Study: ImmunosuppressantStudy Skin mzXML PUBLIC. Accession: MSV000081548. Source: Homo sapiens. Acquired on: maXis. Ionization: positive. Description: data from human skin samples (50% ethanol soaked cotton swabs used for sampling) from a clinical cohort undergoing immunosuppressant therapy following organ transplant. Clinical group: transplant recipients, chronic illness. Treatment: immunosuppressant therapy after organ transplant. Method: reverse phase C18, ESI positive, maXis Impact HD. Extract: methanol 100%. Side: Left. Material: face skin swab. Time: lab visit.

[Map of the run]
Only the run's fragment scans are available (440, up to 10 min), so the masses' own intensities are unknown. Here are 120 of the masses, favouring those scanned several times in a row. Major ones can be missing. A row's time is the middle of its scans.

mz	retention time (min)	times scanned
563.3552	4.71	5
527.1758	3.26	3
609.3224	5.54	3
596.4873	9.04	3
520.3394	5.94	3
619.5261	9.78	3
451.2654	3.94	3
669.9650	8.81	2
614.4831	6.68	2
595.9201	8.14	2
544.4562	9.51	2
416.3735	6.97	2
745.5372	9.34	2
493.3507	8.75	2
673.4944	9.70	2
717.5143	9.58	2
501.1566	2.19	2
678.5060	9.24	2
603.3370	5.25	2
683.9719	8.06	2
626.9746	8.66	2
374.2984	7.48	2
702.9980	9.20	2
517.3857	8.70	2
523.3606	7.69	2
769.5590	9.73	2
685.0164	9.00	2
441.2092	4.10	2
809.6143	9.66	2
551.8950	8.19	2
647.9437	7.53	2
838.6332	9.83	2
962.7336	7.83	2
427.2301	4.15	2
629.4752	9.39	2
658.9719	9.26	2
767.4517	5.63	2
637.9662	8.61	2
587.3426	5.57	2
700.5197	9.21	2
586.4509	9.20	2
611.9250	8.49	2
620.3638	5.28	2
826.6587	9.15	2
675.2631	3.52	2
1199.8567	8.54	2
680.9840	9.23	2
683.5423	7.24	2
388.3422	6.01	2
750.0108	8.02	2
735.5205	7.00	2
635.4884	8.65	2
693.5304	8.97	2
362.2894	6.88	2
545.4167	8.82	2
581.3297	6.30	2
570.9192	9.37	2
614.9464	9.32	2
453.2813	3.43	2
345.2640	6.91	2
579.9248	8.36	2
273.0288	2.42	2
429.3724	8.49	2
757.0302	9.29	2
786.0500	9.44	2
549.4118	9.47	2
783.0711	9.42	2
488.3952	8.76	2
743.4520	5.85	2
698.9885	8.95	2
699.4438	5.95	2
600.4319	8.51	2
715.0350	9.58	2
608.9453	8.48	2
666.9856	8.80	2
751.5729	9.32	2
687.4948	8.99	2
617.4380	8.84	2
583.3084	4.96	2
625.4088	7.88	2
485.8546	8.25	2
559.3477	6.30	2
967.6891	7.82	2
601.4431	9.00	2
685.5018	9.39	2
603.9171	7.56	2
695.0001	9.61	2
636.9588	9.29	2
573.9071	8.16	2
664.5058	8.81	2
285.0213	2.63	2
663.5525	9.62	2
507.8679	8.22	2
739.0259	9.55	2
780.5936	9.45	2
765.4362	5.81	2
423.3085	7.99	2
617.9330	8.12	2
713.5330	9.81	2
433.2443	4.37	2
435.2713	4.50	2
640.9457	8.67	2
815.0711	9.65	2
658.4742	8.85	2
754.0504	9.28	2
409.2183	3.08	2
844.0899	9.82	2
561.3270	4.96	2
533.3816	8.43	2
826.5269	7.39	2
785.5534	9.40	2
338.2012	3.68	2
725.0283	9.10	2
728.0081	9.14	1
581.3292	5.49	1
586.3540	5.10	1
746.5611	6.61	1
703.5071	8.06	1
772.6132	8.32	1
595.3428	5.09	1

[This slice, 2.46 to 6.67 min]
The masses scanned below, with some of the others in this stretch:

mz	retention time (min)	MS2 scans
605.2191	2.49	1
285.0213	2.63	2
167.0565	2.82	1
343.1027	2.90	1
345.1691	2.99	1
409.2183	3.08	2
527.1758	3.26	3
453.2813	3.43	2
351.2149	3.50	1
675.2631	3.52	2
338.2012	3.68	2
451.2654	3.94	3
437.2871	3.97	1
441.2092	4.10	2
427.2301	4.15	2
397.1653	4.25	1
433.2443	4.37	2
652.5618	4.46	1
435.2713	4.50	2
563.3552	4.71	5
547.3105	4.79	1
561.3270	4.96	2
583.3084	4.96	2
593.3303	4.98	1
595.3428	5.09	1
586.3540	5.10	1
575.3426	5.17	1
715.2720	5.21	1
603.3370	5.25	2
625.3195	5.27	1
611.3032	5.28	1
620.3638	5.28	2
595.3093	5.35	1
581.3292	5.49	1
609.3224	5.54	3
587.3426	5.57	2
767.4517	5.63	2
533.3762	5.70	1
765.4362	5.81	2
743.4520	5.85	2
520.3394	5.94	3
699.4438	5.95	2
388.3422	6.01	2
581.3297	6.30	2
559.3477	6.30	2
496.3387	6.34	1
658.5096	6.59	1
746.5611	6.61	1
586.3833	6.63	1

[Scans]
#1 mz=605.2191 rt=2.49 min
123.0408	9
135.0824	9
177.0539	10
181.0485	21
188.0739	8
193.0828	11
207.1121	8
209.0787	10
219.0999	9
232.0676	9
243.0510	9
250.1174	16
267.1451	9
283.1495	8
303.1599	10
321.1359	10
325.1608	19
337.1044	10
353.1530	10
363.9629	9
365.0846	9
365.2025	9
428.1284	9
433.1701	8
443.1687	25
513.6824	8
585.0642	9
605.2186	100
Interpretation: Ion formula probably C28H38NaO13+. Estimated probability 0.55.
Peak formulas, by exact mass: 605.2186 precursor | 443.1687 C22H28NaO8+ | 428.1284 C17H25NaO11+• | 353.1530 C25H21O2+ | 337.1044 C18H18NaO5+ | 303.1599 C18H23O4+ | 283.1495 C22H19+ | 267.1451 C11H23O7+ | 243.0510 C10H11O7+ | 219.0999 C11H16NaO3+ | 209.0787 C9H14NaO4+ | 193.0828 C9H14NaO3+ | 181.0485 C9H9O4+ | 177.0539 C10H9O3+ | 123.0408 C5H8NaO2+
Possible structures for C28H38O13 [M+Na]+ (probability): COc1cc(C2c3c(cc(OC)c(OC)c3O)CC(CO)C2COC2OC(CO)C(O)C(O)C2O)cc(OC)c1O 0.05 | COc1cc(C2c3cc(OC)c(OC)c(O)c3CC(CO)C2CO)cc(OC)c1OC1OC(CO)C(O)C(O)C1O 0.04 | 5,5'-Dimethoxylariciresinol 4-O-glucoside, COc1cc(CC2COC(c3cc(OC)c(OC4OC(CO)C(O)C(O)C4O)c(OC)c3)C2CO)cc(OC)c1O 0.04 | Lyoniresinol 9-glucoside, COc1cc(C2c3c(cc(OC)c(O)c3OC)CC(COC3OC(CO)C(O)C(O)C3O)C2CO)cc(OC)c1O 0.03 | something else 0.84

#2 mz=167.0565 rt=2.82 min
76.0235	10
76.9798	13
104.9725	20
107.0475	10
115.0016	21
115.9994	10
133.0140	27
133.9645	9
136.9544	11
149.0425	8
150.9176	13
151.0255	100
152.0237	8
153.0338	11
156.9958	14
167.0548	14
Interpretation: Candidate ion formulas, none certain: C6H7N4O2+ 0.66. If right, neutral C6H6N4O2, [M+H]+. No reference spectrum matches.

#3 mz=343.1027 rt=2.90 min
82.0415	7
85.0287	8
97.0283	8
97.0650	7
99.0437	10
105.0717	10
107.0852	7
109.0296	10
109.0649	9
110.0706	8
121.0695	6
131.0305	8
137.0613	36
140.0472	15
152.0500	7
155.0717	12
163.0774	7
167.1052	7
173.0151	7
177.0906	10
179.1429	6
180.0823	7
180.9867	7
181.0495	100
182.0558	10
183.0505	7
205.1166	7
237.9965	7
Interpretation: Ion C15H19O9+, likely [M+H]+ of C15H18O9; structure open. This scan alone may not settle the call. Estimated probability 0.74.
Peak formulas, by exact mass: 183.0505 C5H11O7+ | 181.0495 C9H9O4+ | 177.0906 C11H13O2+ | 140.0472 C7H8O3+• | 109.0649 C7H9O+ | 107.0852 C8H11+ | 99.0437 C5H7O2+ | 97.0650 C6H9O+ | 97.0283 C5H5O2+ | 85.0287 C4H5O2+

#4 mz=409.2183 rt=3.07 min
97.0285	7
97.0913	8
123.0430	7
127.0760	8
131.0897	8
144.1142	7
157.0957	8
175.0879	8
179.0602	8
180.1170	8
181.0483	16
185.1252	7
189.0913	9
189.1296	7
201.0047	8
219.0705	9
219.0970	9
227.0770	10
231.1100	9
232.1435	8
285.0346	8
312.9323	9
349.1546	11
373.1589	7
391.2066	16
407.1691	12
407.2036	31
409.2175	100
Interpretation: Neutral losses: H2O to 391.2066. Fragments with one fitting formula: 127.0760 C7H11O2+. No formula scored well. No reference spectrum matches.

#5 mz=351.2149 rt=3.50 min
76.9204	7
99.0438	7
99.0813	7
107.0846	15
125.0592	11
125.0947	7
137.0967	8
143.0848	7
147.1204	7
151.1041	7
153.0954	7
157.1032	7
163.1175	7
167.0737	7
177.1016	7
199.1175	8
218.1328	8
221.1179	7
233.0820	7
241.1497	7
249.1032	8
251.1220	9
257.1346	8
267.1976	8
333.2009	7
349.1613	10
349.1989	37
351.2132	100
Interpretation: Fragments with one fitting formula: 143.0848 C11H11+, 137.0967 C9H13O+, 99.0813 C6H11O+. No formula scored well. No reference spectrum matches.

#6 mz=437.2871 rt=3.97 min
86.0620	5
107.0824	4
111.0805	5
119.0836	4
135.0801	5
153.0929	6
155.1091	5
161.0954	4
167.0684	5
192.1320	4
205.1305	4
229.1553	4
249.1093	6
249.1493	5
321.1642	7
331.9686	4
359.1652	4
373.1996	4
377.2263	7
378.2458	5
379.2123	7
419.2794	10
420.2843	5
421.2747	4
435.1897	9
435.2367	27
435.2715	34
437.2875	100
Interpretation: No formula scored well. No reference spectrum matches.

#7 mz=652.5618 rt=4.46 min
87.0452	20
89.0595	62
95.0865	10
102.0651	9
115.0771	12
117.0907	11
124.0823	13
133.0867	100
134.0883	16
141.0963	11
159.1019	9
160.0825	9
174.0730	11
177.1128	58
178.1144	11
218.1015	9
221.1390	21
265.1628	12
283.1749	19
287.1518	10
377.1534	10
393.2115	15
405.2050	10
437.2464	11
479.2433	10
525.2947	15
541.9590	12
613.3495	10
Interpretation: Fragments with one fitting formula: 159.1019 C8H15O3+, 133.0867 C6H13O3+, 95.0865 C7H11+, 89.0595 C4H9O2+. Often a marker: 133.0867 (polyethylene glycol unit), 89.0595 (polyethylene glycol unit); isomers are possible. No formula scored well. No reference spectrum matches.

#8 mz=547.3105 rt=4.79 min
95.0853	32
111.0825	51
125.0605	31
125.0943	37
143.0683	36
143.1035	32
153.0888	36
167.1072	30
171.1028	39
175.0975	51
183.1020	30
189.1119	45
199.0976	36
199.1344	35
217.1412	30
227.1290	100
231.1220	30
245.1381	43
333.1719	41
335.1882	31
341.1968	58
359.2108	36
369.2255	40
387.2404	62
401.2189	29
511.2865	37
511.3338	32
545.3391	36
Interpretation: Ion formula probably C27H47O11+. This scan alone may not settle the call.

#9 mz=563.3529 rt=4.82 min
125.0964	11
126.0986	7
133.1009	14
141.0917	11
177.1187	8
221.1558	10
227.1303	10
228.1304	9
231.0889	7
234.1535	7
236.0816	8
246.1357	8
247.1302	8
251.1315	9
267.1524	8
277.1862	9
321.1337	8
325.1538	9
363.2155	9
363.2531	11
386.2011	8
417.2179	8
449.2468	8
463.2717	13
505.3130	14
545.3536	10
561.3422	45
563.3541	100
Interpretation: Fragments with one fitting formula: 141.0917 C8H13O2+, 133.1009 C10H13+, 125.0964 C8H13O+. No formula scored well. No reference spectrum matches.

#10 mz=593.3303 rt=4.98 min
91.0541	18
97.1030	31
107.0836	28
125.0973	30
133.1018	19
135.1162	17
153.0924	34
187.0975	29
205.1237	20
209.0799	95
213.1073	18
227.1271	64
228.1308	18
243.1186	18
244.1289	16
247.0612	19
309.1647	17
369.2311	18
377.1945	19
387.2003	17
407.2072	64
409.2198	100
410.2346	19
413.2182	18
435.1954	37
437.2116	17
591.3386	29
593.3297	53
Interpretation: Fragments with one fitting formula: 135.1162 C10H15+, 133.1018 C10H13+, 91.0541 C7H7+. Often a marker: 91.0541 (benzyl or tropylium); isomers are possible. No formula scored well. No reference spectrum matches.

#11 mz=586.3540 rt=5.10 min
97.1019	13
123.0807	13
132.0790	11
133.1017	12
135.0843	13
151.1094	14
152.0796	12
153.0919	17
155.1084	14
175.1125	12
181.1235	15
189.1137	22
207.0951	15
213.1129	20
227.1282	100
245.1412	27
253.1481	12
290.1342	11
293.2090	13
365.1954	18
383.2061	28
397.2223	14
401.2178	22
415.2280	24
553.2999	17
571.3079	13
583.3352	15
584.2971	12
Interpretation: Fragments with one fitting formula: 153.0919 C9H13O2+, 133.1017 C10H13+, 97.1019 C7H13+. No formula scored well. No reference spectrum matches.

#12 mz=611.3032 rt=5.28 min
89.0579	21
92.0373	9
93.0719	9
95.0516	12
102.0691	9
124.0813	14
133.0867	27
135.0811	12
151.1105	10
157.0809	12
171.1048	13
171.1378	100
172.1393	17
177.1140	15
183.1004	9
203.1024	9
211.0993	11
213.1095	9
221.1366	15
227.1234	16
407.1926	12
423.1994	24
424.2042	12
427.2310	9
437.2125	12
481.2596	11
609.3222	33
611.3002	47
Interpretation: Ion formula probably C29H48NaO12+.
Peak formulas, by exact mass: 611.3002 precursor | 481.2596 C20H42NaO11+ | 437.2125 C21H34NaO8+ | 424.2042 C20H33NaO8+• | 407.1926 C18H31O10+ | 213.1095 C9H18NaO4+ | 183.1004 C8H16NaO3+ | 171.1378 C10H19O2+ | 135.0811 C9H11O+ | 133.0867 C6H13O3+

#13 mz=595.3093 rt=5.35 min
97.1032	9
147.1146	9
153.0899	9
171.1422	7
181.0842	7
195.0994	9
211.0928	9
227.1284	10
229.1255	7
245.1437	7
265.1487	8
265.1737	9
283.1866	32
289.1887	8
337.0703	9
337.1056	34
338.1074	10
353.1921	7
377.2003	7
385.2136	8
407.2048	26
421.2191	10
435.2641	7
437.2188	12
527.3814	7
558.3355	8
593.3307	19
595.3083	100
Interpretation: No formula scored well. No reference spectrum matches.

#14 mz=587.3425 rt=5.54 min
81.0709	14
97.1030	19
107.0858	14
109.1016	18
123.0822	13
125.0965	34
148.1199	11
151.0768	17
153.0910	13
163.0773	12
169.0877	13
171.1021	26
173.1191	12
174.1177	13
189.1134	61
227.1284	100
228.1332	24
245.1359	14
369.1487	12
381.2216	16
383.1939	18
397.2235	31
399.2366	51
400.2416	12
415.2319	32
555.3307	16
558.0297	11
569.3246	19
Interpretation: Ion formula probably C30H51O11+.
Peak formulas, by exact mass: 415.2319 C21H35O8+ | 399.2366 C21H35O7+ | 397.2235 C21H33O7+ | 227.1284 C12H19O4+ | 189.1134 C9H17O4+ | 171.1021 C9H15O3+ | 153.0910 C9H13O2+ | 125.0965 C8H13O+ | 109.1016 C8H13+ | 107.0858 C8H11+ | 81.0709 C6H9+

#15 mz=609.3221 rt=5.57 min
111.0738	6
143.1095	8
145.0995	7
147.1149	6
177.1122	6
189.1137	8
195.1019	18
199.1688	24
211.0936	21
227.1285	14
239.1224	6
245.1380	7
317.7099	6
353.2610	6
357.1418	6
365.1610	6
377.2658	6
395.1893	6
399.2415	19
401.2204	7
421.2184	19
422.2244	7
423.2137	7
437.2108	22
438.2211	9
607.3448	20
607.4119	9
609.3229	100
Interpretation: Ion C30H50NaO11+, likely [M+Na]+ of C30H50O11; structure open. This ion alone may not settle the call. Estimated probability 0.73.
Peak formulas, by exact mass: 609.3229 precursor | 438.2211 C21H35NaO8+• | 421.2184 C21H34NaO7+ | 377.2658 C21H38NaO4+ | 365.1610 C19H25O7+ | 245.1380 C12H21O5+ | 227.1285 C12H19O4+ | 211.0936 C9H16NaO4+ | 199.1688 C12H23O2+ | 195.1019 C11H15O3+ | 177.1122 C8H17O4+

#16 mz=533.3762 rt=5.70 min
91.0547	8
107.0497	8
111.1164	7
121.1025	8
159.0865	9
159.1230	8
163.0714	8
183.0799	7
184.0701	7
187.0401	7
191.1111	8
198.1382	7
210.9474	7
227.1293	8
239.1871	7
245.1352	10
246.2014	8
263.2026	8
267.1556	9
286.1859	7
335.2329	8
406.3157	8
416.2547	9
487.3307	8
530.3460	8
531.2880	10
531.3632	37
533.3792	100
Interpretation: Fragments with one fitting formula: 111.1164 C8H15+, 107.0497 C7H7O+, 91.0547 C7H7+. Often a marker: 91.0547 (benzyl or tropylium); isomers are possible. No formula scored well. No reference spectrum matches.

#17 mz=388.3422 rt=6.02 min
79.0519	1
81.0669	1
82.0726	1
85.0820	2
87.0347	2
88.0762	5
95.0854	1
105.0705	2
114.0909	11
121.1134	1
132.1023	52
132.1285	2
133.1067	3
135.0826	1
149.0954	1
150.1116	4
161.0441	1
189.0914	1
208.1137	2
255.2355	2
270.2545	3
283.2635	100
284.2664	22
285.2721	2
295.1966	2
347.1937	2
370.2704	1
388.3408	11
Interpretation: [M+H]+ of C22H45NO4; a weak lead is 2-[bis(2-hydroxyethyl)amino]ethyl hexadecanoate, CCCCCCCCCCCCCCCC(=O)OCCN(CCO)CCO or something close to it. Estimated probability 0.70.
Peak formulas, by exact mass: 388.3408 precursor | 283.2635 C18H35O2+ | 150.1116 C6H16NO3+ | 132.1023 C6H14NO2+ | 114.0909 C6H12NO+ | 88.0762 C4H10NO+

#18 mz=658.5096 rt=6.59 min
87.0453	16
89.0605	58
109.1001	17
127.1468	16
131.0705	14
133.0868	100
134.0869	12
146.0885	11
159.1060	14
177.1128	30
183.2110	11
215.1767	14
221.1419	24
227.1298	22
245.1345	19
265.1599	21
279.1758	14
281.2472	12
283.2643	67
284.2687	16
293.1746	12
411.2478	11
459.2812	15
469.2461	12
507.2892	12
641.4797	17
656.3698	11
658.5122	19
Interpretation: Ion formula probably C33H72NO11+. Estimated probability 0.74. Likely class: Organooxygen compounds.
Peak formulas, by exact mass: 658.5122 precursor | 641.4797 C33H69O11+ (loss of NH3) | 459.2812 C20H43O11+ | 293.1746 C17H25O4+ | 283.2643 C18H35O2+ | 281.2472 C18H33O2+ | 279.1758 C20H23O+ | 265.1599 C19H21O+ | 227.1298 C15H17NO+• | 221.1419 C13H19NO2+• | 183.2110 C13H27+ | 177.1128 C8H17O4+ | 133.0868 C6H13O3+ | 131.0705 C6H11O3+ | 89.0605 C4H9O2+

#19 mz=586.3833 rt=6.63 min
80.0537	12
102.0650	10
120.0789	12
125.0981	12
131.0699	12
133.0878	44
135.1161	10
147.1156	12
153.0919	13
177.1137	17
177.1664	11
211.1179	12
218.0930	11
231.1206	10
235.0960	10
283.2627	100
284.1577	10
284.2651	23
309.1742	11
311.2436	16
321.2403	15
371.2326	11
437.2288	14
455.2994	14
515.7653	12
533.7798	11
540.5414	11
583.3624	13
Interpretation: Fragments with one fitting formula: 153.0919 C9H13O2+, 135.1161 C10H15+. No formula scored well. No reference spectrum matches.

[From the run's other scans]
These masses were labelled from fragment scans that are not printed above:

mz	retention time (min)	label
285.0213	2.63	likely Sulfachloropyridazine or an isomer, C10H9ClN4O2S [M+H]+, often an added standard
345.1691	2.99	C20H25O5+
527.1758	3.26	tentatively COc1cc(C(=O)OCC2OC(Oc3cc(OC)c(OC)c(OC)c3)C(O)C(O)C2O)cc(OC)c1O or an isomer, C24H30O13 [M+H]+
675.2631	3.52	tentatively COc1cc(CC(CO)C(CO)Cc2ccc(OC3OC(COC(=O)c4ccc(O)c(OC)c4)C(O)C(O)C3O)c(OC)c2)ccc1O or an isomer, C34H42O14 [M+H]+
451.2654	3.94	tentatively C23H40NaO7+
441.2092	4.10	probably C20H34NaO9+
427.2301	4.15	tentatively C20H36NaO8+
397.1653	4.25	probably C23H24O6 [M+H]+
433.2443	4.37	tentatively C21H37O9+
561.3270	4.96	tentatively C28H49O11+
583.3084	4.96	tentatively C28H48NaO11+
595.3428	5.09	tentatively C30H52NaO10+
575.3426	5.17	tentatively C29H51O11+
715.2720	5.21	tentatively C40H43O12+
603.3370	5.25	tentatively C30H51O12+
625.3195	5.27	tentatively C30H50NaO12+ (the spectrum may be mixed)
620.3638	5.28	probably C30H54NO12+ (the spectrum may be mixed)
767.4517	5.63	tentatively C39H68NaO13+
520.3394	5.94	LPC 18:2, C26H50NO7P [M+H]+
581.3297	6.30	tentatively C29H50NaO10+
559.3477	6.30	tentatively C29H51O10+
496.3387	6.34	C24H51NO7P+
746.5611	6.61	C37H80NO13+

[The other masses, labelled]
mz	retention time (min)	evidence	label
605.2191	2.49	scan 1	tentatively C28H38NaO13+
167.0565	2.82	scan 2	no label
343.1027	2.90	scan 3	probably C15H18O9 [M+H]+
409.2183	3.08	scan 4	no label
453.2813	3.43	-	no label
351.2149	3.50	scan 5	no label
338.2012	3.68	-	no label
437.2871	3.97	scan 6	no label
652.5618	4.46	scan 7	no label
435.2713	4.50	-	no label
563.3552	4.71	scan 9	no label
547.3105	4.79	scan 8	tentatively C27H47O11+
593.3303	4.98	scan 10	no label
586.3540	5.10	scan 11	no label
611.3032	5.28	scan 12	tentatively C29H48NaO12+
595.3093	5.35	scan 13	no label
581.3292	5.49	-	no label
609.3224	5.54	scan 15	probably C30H50O11 [M+Na]+
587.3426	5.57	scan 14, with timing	probably [M+H]+ of the molecule that gives 609.3224 (C30H50O11)
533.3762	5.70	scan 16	no label
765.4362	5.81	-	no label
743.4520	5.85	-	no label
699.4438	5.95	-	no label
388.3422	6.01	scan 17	tentatively 2-[bis(2-hydroxyethyl)amino]ethyl hexadecanoate or an isomer, C22H45NO4 [M+H]+, usually a lab contaminant
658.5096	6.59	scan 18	tentatively C33H72NO11+
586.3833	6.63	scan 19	no label

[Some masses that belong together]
- At 5.54 min, 2 masses probably come from one molecule, C30H50O11: 609.3224 [M+Na]+ and 587.3426 [M+H]+.